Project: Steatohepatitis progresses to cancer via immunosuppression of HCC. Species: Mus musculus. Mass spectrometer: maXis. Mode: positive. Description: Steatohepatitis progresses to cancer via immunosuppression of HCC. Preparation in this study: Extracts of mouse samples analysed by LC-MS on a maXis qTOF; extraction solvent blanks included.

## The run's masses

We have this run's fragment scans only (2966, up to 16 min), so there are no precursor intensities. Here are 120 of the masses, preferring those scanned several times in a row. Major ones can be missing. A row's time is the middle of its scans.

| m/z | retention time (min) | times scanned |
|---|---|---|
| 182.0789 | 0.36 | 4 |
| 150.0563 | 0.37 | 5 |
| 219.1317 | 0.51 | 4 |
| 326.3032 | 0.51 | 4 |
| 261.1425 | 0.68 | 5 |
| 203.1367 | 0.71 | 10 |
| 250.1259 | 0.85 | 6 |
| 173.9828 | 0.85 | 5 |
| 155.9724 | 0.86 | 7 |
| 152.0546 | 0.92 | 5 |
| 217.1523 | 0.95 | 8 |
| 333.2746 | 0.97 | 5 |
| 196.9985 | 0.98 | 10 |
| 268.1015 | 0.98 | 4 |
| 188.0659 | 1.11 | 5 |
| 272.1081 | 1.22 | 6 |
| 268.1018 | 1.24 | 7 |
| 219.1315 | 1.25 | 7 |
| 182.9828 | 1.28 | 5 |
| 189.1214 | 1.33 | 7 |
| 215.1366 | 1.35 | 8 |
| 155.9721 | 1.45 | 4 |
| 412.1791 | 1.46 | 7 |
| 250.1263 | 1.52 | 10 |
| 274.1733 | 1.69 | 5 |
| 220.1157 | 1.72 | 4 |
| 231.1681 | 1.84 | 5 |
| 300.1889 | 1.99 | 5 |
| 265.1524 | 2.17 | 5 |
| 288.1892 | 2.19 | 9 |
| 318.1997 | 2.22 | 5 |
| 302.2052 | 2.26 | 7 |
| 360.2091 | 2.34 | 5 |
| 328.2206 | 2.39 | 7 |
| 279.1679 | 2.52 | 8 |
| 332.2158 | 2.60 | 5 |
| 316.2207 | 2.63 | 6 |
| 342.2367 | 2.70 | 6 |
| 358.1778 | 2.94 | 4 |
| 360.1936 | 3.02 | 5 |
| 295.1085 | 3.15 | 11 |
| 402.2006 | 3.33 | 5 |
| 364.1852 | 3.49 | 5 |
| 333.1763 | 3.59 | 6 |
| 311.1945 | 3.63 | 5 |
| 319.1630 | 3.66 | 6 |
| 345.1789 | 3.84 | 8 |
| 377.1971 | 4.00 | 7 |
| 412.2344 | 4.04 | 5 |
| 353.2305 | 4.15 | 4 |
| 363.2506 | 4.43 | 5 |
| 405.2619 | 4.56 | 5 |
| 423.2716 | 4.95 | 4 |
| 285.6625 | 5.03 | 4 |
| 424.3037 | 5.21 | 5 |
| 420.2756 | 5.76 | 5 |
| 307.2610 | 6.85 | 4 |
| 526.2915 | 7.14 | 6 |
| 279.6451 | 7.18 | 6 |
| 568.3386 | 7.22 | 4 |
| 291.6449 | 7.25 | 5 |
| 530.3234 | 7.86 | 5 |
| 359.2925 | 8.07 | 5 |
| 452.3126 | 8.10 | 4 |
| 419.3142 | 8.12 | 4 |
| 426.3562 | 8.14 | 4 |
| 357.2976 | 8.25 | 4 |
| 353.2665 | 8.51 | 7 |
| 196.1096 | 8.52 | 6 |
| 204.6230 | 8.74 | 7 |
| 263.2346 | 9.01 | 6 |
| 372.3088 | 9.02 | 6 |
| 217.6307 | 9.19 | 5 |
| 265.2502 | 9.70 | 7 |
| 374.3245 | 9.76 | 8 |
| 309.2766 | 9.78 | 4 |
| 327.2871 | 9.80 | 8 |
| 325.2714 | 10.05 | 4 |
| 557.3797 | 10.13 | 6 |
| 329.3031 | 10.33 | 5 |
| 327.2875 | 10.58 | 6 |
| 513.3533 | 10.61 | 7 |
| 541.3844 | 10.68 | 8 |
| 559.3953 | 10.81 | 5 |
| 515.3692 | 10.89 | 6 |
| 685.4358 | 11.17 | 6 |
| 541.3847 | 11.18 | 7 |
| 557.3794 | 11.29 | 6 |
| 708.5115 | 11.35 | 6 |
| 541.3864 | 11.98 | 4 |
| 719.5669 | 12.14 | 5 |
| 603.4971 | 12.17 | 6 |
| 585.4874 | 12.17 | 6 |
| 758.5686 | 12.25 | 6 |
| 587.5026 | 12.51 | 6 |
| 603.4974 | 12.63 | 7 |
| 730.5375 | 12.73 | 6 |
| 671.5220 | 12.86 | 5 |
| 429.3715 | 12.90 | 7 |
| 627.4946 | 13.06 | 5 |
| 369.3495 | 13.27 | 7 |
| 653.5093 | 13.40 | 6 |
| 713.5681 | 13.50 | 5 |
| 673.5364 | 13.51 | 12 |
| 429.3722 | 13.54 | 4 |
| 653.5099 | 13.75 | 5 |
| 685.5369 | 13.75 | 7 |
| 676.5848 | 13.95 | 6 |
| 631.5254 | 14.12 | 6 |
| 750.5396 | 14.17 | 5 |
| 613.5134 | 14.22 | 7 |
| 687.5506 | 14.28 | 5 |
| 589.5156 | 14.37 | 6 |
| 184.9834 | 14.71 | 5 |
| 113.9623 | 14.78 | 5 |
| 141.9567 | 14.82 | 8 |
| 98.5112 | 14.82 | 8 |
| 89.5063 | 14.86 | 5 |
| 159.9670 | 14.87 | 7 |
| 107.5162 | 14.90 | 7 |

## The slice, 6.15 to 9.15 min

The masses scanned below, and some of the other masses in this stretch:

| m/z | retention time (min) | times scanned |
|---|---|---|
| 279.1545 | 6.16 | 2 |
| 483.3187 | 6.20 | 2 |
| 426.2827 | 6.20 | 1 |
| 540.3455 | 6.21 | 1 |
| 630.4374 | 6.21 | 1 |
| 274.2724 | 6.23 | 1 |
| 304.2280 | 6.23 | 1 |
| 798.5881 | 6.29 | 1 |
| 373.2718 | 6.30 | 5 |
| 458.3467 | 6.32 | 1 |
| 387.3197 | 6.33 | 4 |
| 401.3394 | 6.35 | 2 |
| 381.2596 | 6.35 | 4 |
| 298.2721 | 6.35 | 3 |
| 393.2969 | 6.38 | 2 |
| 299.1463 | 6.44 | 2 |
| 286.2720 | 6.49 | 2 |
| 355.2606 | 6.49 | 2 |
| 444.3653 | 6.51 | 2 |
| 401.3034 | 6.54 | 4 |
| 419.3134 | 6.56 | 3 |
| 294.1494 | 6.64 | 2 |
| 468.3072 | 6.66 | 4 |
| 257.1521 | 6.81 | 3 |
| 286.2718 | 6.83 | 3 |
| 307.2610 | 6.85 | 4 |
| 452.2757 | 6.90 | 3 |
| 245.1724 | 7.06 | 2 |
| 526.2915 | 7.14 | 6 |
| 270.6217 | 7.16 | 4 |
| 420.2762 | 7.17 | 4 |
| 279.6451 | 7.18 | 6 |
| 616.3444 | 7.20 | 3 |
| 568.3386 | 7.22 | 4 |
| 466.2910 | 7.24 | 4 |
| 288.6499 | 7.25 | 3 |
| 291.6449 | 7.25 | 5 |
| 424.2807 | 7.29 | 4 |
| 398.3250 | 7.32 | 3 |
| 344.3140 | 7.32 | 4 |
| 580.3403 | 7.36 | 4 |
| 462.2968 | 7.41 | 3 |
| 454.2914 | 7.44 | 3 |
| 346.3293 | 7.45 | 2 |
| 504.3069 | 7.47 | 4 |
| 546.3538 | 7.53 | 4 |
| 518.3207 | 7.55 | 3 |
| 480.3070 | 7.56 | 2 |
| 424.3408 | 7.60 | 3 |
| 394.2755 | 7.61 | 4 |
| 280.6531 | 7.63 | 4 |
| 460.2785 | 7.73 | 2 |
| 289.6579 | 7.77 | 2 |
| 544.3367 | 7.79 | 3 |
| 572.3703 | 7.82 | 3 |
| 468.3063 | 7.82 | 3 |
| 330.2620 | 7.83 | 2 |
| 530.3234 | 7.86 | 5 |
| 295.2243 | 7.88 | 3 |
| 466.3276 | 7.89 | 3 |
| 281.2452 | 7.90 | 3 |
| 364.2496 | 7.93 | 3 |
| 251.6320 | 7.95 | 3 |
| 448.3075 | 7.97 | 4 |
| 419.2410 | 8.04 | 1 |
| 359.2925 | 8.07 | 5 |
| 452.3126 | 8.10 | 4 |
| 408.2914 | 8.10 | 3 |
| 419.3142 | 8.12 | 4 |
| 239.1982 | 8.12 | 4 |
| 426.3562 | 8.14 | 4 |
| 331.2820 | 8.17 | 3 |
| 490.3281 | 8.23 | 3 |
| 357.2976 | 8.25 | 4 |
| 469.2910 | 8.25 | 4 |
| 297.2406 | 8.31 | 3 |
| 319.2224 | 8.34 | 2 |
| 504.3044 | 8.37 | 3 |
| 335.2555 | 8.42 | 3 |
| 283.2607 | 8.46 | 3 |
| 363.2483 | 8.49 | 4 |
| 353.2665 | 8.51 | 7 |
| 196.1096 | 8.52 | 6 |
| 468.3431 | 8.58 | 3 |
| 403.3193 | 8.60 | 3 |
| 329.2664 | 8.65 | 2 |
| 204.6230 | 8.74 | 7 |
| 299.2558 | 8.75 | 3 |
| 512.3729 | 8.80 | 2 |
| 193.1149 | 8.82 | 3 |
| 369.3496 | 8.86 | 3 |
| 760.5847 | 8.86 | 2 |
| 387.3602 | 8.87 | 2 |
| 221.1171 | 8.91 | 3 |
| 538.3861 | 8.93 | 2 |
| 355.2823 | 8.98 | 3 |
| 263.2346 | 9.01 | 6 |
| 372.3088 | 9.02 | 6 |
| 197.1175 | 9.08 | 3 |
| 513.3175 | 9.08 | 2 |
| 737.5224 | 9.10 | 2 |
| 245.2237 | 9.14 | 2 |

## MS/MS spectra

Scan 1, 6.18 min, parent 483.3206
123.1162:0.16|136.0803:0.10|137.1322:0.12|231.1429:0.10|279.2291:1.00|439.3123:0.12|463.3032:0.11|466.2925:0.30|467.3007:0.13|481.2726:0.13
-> Precursor loses NH3 to 466.2925. Fragments with one fitting formula: 137.1322 C10H17+, 123.1162 C9H15+.

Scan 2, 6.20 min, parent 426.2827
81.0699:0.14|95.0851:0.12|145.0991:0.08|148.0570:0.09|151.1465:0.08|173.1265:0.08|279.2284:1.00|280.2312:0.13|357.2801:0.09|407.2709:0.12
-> Tentative composition C23H40NO6+. (p = 0.53).
Peak assignments: 279.2284 C18H31O2+ (C5H9NO4 lost); 151.1465 C11H19+; 145.0991 C11H13+; 95.0851 C7H11+; 81.0699 C6H9+

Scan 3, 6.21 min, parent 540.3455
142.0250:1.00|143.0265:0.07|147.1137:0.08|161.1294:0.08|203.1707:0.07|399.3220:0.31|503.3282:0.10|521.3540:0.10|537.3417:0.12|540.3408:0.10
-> Precursor loses C2H8NO4P to 399.3220.

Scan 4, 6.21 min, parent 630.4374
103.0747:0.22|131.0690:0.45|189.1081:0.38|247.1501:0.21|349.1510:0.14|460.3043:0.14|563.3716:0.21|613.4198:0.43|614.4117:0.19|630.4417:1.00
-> Not annotated.

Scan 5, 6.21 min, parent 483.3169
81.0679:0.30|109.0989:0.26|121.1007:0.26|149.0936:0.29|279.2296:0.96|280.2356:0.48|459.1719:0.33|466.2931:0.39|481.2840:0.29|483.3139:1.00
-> Fragments with one fitting formula: 121.1007 C9H13+.

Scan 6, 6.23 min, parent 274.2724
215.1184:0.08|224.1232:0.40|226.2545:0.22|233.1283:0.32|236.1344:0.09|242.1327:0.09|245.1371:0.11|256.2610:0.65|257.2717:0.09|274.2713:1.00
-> Tentative composition C16H36NO2+.

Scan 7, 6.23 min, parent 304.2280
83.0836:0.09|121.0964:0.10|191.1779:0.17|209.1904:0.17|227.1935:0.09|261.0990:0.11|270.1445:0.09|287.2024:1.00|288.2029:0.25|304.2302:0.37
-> Tentative composition C19H30NO2+. This scan alone may not settle the call.

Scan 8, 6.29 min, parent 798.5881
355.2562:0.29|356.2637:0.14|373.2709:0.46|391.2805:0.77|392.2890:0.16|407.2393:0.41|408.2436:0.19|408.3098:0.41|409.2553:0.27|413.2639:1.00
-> [2M+NH4]+ of C24H38O4; a weak lead is 12-Ketolithocholic acid, CC(CCC(=O)O)C1CCC2C3CCC4CC(O)CCC4(C)C3CC(=O)C12C or something close to it. This ion alone may not settle the call. (p = 0.68).
Peak assignments: 413.2639 C26H37O4+; 409.2553 C23H37O6+; 408.3098 C24H42NO4+; 407.2393 C23H35O6+; 392.2890 C27H38NO+; 391.2805 C24H39O4+; 373.2709 C24H37O3+

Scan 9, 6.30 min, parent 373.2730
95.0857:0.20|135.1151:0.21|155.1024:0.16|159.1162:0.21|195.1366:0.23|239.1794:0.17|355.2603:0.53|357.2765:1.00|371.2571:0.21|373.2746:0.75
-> Precursor loses H2O to 355.2603. Fragments with one fitting formula: 159.1162 C12H15+, 95.0857 C7H11+.

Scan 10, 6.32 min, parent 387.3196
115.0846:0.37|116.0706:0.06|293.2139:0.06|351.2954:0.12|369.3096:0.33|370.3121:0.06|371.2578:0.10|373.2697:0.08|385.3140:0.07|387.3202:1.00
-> C21H43N2O4+; most likely C21H42N2O4 as [M+H]+. No structure assigned. (p = 0.88).
Peak assignments: 387.3202 C21H43N2O4+ (precursor); 369.3096 C21H41N2O3+ (H2O lost); 351.2954 C21H39N2O2+ (2 H2O lost); 116.0706 C5H10NO2+; 115.0846 C5H11N2O+
Structure candidates for C21H42N2O4 [M+H]+, most likely first: 3-hydroxyhexadecanoyl ornithine, CCCCCCCCCCCCCC(O)CC(=O)NC(CCCN)C(=O)O: 0.18; not listed: 0.82

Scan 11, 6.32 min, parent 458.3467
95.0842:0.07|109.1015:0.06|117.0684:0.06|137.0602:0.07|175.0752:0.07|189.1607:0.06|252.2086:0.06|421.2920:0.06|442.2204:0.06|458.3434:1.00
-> The ion is C25H48NO6+. This scan alone may not settle the call.

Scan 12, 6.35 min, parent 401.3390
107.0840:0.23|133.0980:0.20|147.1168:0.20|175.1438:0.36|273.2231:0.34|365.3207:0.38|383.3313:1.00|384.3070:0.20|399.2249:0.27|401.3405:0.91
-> C27H45O2+; most likely C27H44O2 as [M+H]+. No structure assigned.

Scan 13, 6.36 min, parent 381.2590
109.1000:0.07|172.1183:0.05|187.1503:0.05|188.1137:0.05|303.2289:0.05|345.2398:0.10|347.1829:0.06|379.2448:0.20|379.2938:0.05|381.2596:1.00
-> Tentative composition C22H37O5+. This scan alone may not settle the call.

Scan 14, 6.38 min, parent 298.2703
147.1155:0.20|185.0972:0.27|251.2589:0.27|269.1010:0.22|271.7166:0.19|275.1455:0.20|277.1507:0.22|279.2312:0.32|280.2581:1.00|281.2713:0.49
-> The ion is C18H36NO2+. This scan alone may not settle the call. Some main peaks are unassigned, so the spectrum may be mixed.

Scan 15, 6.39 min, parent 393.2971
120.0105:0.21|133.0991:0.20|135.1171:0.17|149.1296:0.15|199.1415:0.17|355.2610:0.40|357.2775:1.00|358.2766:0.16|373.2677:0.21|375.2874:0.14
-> The ion is C24H41O4+. (p = 0.98). Likely class: Steroids and steroid derivatives.
Peak assignments: 375.2874 C24H39O3+ (H2O lost); 357.2775 C24H37O2+ (2 H2O lost); 149.1296 C11H17+; 133.0991 C10H13+
Structure candidates for C24H40O4 [M+H]+, most likely first: Hyodeoxycholic acid, CC(CCC(=O)O)C1CCC2C3CC(O)C4CC(O)CCC4(C)C3CCC12C: 0.06; Deoxycholic acid, CC(CCC(=O)O)C1CCC2C3CCC4CC(O)CCC4(C)C3CC(O)C12C: 0.04; not listed: 0.90

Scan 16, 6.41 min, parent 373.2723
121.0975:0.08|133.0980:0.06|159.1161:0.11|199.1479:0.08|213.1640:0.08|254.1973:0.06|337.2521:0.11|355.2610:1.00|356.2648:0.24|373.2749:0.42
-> The ion is C24H37O3+. (p = 1.00). Likely class: Steroids and steroid derivatives.
Peak assignments: 355.2610 C24H35O2+ (H2O lost); 337.2521 C24H33O+ (2 H2O lost); 159.1161 C12H15+

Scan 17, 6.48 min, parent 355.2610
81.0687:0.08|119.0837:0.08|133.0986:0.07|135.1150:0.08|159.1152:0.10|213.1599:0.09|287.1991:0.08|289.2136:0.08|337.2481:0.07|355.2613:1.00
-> The ion is C24H35O2+. (p = 0.99). Likely class: Steroids and steroid derivatives.
Peak assignments: 355.2613 C24H35O2+ (precursor); 337.2481 C24H33O+ (H2O lost); 289.2136 C19H29O2+ (C5H6 lost); 287.1991 C19H27O2+ (C5H8 lost); 213.1599 C16H21+ (C8H14O2 lost); 159.1152 C12H15+ (C12H20O2 lost); 135.1150 C10H15+; 133.0986 C10H13+; 119.0837 C9H11+; 81.0687 C6H9+

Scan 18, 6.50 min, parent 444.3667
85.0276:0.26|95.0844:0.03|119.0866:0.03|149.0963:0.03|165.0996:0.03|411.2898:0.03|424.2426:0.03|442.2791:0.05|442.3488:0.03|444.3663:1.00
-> Level 3: CAR 18:0;O | C25H49NO5 | [M+H]+.
Peak assignments: 444.3663 C25H50NO5+ (precursor); 95.0844 C7H11+; 85.0276 C4H5O2+

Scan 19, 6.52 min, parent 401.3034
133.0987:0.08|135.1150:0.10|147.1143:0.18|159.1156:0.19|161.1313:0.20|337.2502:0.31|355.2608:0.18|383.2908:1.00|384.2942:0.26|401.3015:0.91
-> The ion is C26H41O3+. (p = 1.00).
Peak assignments: 401.3015 C26H41O3+ (precursor); 383.2908 C26H39O2+ (H2O lost); 355.2608 C24H35O2+ (C2H6O lost); 337.2502 C24H33O+; 161.1313 C12H17+; 159.1156 C12H15+; 147.1143 C11H15+; 135.1150 C10H15+; 133.0987 C10H13+

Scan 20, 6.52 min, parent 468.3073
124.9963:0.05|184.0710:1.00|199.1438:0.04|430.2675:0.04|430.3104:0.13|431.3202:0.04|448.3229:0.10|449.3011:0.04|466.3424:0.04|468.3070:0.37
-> The ion is C22H47NO7P+. (p = 0.96). Likely class: Glycerophospholipids.
Peak assignments: 468.3070 C22H47NO7P+ (precursor); 184.0710 C5H15NO4P+

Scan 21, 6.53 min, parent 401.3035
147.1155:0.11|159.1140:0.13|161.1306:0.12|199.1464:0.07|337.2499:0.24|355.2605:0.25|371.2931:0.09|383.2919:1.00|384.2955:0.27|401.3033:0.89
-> The ion is C26H41O3+. (p = 1.00). Likely class: Steroids and steroid derivatives.
Peak assignments: 401.3033 C26H41O3+ (precursor); 383.2919 C26H39O2+ (H2O lost); 371.2931 C25H39O2+ (CH2O lost); 355.2605 C24H35O2+ (C2H6O lost); 337.2499 C24H33O+; 199.1464 C15H19+; 161.1306 C12H17+; 159.1140 C12H15+; 147.1155 C11H15+

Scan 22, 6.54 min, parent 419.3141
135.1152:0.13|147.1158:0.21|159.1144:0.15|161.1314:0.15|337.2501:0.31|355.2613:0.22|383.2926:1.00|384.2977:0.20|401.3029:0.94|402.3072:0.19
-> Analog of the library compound (CC(CCC(=O)OCCCO)C1CCC2C3C(=O)CC4CC(O)CCC4(C)C3CCC12C); mass difference -30.0106, -CH2O. (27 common, 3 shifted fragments) Formula C26H42O4, [M+H]+. The link is tentative.
Peak assignments: 401.3029 C26H41O3+ (H2O lost); 383.2926 C26H39O2+ (2 H2O lost); 161.1314 C12H17+; 159.1144 C12H15+; 147.1158 C11H15+; 135.1152 C10H15+

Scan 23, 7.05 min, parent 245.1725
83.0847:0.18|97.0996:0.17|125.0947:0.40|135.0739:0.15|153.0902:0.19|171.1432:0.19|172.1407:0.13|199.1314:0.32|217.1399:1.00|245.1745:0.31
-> [M+H]+ of C13H24O4; a weak lead is Diethyl azelate, CCOC(=O)CCCCCCCC(=O)OCC or something close to it. (p = 0.58).
Peak assignments: 245.1745 C13H25O4+ (precursor); 217.1399 C11H21O4+ (C2H4 lost); 199.1314 C11H19O3+ (C2H6O lost); 125.0947 C8H13O+ (C5H12O3 lost); 97.0996 C7H13+ (C6H12O4 lost); 83.0847 C6H11+ (C7H14O4 lost)
Structure candidates for C13H24O4 [M+H]+, most likely first: Diethyl azelate, CCOC(=O)CCCCCCCC(=O)OCC: 0.44; not listed: 0.56

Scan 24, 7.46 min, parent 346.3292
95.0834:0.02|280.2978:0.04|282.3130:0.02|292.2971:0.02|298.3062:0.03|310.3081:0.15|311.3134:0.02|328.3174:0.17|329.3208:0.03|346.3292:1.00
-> C20H44NO3+; most likely C20H43NO3 as [M+H]+. No structure assigned. (p = 0.95).
Peak assignments: 346.3292 C20H44NO3+ (precursor); 328.3174 C20H42NO2+ (H2O lost); 310.3081 C20H40NO+ (2 H2O lost); 298.3062 C19H40NO+ (CH4O2 lost); 292.2971 C20H38N+ (3 H2O lost); 282.3130 C19H40N+ (CH2O2 + H2O lost); 280.2978 C19H38N+; 95.0834 C7H11+

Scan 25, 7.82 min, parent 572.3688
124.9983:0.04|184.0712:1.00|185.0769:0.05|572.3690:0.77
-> [M+H]+ of LPC 22:4, C30H54NO7P; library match, given at the level the spectrum supports.
Peak assignments: 572.3690 C30H55NO7P+ (precursor); 184.0712 C5H15NO4P+; 124.9983 C2H6O4P+

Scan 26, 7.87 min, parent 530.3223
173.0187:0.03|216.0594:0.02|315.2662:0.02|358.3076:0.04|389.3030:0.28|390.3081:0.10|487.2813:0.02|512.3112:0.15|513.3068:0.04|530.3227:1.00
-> [M+H]+ of LPE 22:4, C27H48NO7P. (p = 0.94).
Peak assignments: 530.3227 C27H49NO7P+ (precursor); 512.3112 C27H47NO6P+ (H2O lost); 487.2813 C25H44O7P+ (C2H5N lost); 389.3030 C25H41O3+ (C2H8NO4P lost); 358.3076 C24H40NO+ (C3H9O6P lost); 315.2662 C22H35O+; 216.0594 C5H15NO6P+; 173.0187 C3H10O6P+

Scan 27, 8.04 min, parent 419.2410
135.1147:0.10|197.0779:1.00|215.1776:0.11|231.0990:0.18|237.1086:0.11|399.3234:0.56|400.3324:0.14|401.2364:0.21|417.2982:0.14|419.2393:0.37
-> The ion is C24H35O6+. (p = 1.00). Likely class: Prenol lipids.
Peak assignments: 419.2393 C24H35O6+ (precursor); 237.1086 C13H17O4+ (C11H18O2 lost); 231.0990 C14H15O3+ (C10H20O3 lost); 215.1776 C16H23+; 197.0779 C10H13O4+; 135.1147 C10H15+

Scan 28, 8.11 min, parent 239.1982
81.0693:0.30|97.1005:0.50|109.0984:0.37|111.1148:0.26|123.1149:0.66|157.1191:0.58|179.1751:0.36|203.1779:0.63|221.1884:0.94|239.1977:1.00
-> C15H27O2+; most likely C15H26O2 as [M+H]+. No structure assigned. (p = 0.93).
Peak assignments: 239.1977 C15H27O2+ (precursor); 221.1884 C15H25O+ (H2O lost); 203.1779 C15H23+ (2 H2O lost); 123.1149 C9H15+ (C6H12O2 lost); 111.1148 C8H15+ (C7H12O2 lost); 97.1005 C7H13+ (C8H14O2 lost); 81.0693 C6H9+ (C9H18O2 lost)

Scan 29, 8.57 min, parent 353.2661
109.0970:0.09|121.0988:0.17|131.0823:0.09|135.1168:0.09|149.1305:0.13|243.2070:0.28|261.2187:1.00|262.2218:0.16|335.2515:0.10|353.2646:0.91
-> The ion is C21H37O4+. (p = 1.00).
Peak assignments: 353.2646 C21H37O4+ (precursor); 261.2187 C18H29O+ (C3H8O3 lost); 243.2070 C18H27+; 149.1305 C11H17+; 135.1168 C10H15+; 121.0988 C9H13+

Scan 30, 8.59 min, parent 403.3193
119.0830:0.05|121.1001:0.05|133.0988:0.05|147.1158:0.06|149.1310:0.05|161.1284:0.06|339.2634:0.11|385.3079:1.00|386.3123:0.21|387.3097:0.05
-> The ion is C26H43O3+. (p = 1.00).
Peak assignments: 385.3079 C26H41O2+ (H2O lost); 339.2634 C24H35O+; 149.1310 C11H17+; 147.1158 C11H15+; 133.0988 C10H13+; 121.1001 C9H13+; 119.0830 C9H11+

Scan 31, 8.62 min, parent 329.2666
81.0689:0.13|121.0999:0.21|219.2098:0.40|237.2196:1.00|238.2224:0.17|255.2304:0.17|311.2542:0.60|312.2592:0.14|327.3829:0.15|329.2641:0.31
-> The ion is C19H37O4+. (p = 1.00).
Peak assignments: 329.2641 C19H37O4+ (precursor); 311.2542 C19H35O3+ (H2O lost); 255.2304 C16H31O2+ (C3H6O2 lost); 237.2196 C16H29O+ (C3H8O3 lost); 219.2098 C16H27+; 121.0999 C9H13+; 81.0689 C6H9+

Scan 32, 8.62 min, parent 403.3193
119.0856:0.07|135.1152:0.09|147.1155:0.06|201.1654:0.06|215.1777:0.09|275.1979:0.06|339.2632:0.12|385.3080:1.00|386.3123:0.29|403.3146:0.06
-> The ion is C26H43O3+. (p = 1.00). Likely class: Steroids and steroid derivatives.
Peak assignments: 403.3146 C26H43O3+ (precursor); 385.3080 C26H41O2+ (H2O lost); 339.2632 C24H35O+; 275.1979 C18H27O2+ (C8H16O lost); 215.1777 C16H23+ (C10H20O3 lost); 147.1155 C11H15+; 135.1152 C10H15+; 119.0856 C9H11+

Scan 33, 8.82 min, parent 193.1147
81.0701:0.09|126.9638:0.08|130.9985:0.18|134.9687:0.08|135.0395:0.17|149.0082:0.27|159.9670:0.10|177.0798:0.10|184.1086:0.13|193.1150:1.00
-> Unassigned.

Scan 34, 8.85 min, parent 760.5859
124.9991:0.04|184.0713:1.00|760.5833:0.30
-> phosphatidylcholine; PC 34:1; C42H82NO8P; [M+H]+.
Peak assignments: 760.5833 C42H83NO8P+ (precursor); 184.0713 C5H15NO4P+; 124.9991 C2H6O4P+

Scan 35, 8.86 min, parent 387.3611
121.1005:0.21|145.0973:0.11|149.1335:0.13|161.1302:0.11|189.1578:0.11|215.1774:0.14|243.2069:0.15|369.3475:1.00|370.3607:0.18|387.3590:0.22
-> The ion is C27H47O+. (p = 0.93).
Peak assignments: 387.3590 C27H47O+ (precursor); 369.3475 C27H45+ (H2O lost); 243.2069 C18H27+ (C9H20O lost); 215.1774 C16H23+ (C11H24O lost); 161.1302 C12H17+; 121.1005 C9H13+
Structure candidates for C27H46O [M+H]+, most likely first: CC(C)CCCC(C)C1CCC2C3CC(O)C45CC4CCC5(C)C3CCC12C: 0.05; zymostenol, CC(C)CCCC(C)C1CCC2C3=C(CCC21C)C1(C)CCC(O)CC1CC3: 0.03; 5alpha-cholest-7-en-3beta-ol, CC(C)CCCC(C)C1CCC2C3=CCC4CC(O)CCC4(C)C3CCC21C: 0.03; Doristerol, CC(C)CCCC(C)C1CCC2=C3CCC4CC(O)CCC4(C)C3CCC21C: 0.03; CC(C)CCCC(C)C1CCC2C(=CC=C3CC(O)CCC3C)CCCC21C: 0.03; not listed: 0.83

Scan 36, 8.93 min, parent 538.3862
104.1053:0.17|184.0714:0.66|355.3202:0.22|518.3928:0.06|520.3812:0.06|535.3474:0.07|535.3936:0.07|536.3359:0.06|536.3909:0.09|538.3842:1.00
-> [M+H]+ of LPC 19:0, C27H56NO7P (rule-based lipid annotation). The spectrum gives chain length, not branching or attachment site.
Peak assignments: 538.3842 C27H57NO7P+ (precursor); 184.0714 C5H15NO4P+; 104.1053 C5H14NO+

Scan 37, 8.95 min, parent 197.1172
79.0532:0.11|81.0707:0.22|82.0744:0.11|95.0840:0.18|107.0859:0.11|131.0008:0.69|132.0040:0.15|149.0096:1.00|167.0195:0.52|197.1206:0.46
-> No annotation.

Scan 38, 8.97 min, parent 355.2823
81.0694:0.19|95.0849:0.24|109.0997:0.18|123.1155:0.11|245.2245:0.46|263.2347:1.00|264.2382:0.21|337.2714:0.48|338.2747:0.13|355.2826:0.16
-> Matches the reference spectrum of MG 18:2: C21H38O4, ion [M+H]+. Class: monoacylglycerol.
Peak assignments: 355.2826 C21H39O4+ (precursor); 337.2714 C21H37O3+ (H2O lost); 263.2347 C18H31O+ (C3H8O3 lost); 245.2245 C18H29+; 123.1155 C9H15+; 109.0997 C8H13+; 95.0849 C7H11+; 81.0694 C6H9+

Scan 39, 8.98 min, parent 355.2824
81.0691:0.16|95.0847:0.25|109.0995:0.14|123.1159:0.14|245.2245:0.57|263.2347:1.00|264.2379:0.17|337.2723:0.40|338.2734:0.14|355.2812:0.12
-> MG 18:2, C21H38O4, [M+H]+ (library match).
Peak assignments: 355.2812 C21H39O4+ (precursor); 337.2723 C21H37O3+ (H2O lost); 263.2347 C18H31O+ (C3H8O3 lost); 245.2245 C18H29+; 123.1159 C9H15+; 109.0995 C8H13+; 95.0847 C7H11+; 81.0691 C6H9+

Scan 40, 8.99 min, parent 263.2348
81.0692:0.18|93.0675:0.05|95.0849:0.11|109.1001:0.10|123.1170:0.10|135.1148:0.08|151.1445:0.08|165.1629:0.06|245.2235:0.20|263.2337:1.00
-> The ion is C18H31O+. May be an in-source fragment. (p = 0.97).
Peak assignments: 263.2337 C18H31O+ (precursor); 245.2235 C18H29+ (H2O lost); 165.1629 C12H21+ (C6H10O lost); 135.1148 C10H15+ (C8H16O lost); 123.1170 C9H15+ (C9H16O lost); 109.1001 C8H13+ (C10H18O lost); 95.0849 C7H11+ (C11H20O lost); 81.0692 C6H9+ (C12H22O lost)

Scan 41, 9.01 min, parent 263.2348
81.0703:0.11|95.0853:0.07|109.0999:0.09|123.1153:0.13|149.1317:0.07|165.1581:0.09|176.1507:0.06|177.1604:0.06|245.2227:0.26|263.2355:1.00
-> The ion is C18H31O+. (p = 1.00). Likely class: Fatty Acyls. May be an in-source fragment.
Peak assignments: 263.2355 C18H31O+ (precursor); 245.2227 C18H29+ (H2O lost); 149.1317 C11H17+ (C7H14O lost); 123.1153 C9H15+ (C9H16O lost); 109.0999 C8H13+ (C10H18O lost); 95.0853 C7H11+ (C11H20O lost); 81.0703 C6H9+ (C12H22O lost)

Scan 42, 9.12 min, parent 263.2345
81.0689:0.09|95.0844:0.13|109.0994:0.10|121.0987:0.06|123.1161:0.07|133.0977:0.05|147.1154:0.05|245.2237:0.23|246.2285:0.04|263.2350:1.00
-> The ion is C18H31O+. (p = 1.00). Likely class: Fatty Acyls. May be an in-source fragment.
Peak assignments: 263.2350 C18H31O+ (precursor); 245.2237 C18H29+ (H2O lost); 147.1154 C11H15+ (C7H16O lost); 123.1161 C9H15+ (C9H16O lost); 121.0987 C9H13+ (C9H18O lost); 109.0994 C8H13+ (C10H18O lost); 95.0844 C7H11+ (C11H20O lost); 81.0689 C6H9+ (C12H22O lost)

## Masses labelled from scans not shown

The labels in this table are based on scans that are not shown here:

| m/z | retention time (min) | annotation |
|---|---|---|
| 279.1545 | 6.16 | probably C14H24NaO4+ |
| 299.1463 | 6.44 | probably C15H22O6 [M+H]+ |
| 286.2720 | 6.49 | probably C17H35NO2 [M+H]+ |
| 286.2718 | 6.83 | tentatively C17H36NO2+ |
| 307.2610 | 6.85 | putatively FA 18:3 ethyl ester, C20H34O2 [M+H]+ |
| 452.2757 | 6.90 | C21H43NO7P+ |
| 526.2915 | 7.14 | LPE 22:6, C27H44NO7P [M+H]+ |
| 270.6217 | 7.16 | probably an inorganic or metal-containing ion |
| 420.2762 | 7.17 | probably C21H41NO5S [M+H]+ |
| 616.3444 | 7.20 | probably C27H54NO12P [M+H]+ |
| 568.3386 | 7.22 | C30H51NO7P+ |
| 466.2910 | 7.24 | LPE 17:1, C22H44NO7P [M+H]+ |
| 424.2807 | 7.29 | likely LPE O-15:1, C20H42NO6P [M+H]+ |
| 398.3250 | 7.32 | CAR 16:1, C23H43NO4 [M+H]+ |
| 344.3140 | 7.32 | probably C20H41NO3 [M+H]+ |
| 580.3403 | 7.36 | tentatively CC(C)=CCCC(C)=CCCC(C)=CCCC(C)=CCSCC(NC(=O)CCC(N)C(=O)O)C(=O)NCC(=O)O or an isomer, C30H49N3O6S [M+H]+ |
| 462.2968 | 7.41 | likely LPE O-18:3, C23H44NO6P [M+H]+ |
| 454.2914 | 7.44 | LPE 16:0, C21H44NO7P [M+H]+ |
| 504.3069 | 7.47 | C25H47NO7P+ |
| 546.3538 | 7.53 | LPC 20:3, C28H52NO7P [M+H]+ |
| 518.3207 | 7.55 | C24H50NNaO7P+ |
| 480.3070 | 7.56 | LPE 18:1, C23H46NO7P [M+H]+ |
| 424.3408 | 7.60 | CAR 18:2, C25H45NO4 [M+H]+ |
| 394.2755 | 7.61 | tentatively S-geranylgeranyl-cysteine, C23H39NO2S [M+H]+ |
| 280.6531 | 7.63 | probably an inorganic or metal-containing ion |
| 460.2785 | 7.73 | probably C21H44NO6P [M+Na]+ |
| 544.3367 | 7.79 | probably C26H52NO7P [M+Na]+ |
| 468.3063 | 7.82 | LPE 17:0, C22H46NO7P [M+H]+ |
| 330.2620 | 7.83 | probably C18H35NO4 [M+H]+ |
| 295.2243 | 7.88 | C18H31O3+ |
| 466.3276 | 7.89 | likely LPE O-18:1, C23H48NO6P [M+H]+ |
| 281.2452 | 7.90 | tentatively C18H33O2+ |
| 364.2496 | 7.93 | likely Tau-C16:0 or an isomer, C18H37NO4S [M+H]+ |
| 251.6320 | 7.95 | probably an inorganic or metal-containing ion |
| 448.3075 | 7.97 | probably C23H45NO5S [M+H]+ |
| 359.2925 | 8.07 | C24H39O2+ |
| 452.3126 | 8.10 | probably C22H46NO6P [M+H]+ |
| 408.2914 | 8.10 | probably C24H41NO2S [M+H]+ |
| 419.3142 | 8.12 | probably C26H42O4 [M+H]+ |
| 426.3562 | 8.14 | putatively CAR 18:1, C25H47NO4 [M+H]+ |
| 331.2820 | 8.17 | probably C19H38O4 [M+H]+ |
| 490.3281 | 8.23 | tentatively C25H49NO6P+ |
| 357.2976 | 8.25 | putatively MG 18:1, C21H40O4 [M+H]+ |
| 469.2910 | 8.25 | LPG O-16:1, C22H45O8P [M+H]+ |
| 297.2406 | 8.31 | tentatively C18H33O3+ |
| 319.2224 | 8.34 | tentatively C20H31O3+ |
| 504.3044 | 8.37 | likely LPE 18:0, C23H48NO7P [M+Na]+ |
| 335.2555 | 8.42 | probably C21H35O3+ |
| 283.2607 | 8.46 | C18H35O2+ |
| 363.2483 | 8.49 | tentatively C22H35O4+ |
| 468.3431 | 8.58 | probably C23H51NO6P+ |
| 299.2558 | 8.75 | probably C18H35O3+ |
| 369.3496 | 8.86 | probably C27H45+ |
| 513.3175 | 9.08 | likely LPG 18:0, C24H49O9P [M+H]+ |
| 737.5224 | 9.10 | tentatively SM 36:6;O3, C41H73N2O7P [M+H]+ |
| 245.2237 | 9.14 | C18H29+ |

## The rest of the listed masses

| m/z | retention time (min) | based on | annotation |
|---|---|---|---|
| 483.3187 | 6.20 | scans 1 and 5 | unlabelled |
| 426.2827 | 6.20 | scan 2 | tentatively C23H40NO6+ |
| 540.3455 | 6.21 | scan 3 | unlabelled |
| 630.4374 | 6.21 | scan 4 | unlabelled |
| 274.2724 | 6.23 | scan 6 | tentatively C16H36NO2+ |
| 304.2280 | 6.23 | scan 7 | tentatively C19H30NO2+ |
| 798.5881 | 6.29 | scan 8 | tentatively 12-Ketolithocholic acid or an isomer, C24H38O4 [2M+NH4]+ |
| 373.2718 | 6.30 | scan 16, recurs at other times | C24H37O3+ (perhaps background, or a peak's tail) |
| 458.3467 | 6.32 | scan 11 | probably C25H48NO6+ |
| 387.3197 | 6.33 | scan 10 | probably C21H42N2O4 [M+H]+ |
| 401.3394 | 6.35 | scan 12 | probably C27H44O2 [M+H]+ |
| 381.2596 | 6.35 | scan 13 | tentatively C22H37O5+ |
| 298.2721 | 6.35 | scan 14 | probably C18H36NO2+ (the spectrum may be mixed) |
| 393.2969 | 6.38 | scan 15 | C24H41O4+ |
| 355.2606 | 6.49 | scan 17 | C24H35O2+ |
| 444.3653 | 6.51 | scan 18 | CAR 18:0;O, C25H49NO5 [M+H]+ |
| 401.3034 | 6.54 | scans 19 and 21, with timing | probably [M+H-H2O]+ of the molecule that gives 419.3134 (C26H42O4) |
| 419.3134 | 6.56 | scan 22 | probably C26H42O4 [M+H]+ |
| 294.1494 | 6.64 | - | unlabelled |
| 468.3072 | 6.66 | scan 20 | C22H47NO7P+ |
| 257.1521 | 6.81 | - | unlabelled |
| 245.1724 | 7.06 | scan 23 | tentatively Diethyl azelate or an isomer, C13H24O4 [M+H]+, usually a lab contaminant |
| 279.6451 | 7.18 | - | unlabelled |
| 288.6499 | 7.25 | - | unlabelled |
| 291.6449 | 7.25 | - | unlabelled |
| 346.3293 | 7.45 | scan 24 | probably C20H43NO3 [M+H]+ |
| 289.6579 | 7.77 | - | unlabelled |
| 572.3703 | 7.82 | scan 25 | putatively LPC 22:4, C30H54NO7P [M+H]+ |
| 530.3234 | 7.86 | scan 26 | LPE 22:4, C27H48NO7P [M+H]+ |
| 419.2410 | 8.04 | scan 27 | C24H35O6+ |
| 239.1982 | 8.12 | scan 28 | probably C15H26O2 [M+H]+ |
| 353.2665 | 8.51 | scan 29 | C21H37O4+ |
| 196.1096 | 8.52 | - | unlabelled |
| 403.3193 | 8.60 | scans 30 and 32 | C26H43O3+ |
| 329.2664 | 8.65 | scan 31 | C19H37O4+ |
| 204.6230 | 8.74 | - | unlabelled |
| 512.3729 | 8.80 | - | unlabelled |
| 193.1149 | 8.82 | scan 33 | unlabelled |
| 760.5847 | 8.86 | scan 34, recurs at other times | PC 34:1, C42H82NO8P [M+H]+ (perhaps background, or a peak's tail) |
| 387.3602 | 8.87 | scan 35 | C27H47O+ |
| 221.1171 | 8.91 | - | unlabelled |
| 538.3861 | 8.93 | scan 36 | LPC 19:0, C27H56NO7P [M+H]+ |
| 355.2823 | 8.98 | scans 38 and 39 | putatively MG 18:2, C21H38O4 [M+H]+ |
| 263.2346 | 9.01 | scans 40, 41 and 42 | C18H31O+ |
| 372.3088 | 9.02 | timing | probably [M+NH4]+ of the molecule that gives 355.2823 (putatively MG 18:2) |
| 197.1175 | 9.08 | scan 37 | unlabelled |

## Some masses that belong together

- At 6.56 min, 2 masses probably come from one molecule, C26H42O4: 419.3134 [M+H]+ and 401.3034 [M+H-H2O]+.
- At 8.98 min, 2 masses probably come from one molecule, putatively MG 18:2 (C21H38O4): 355.2823 [M+H]+ and 372.3088 [M+NH4]+.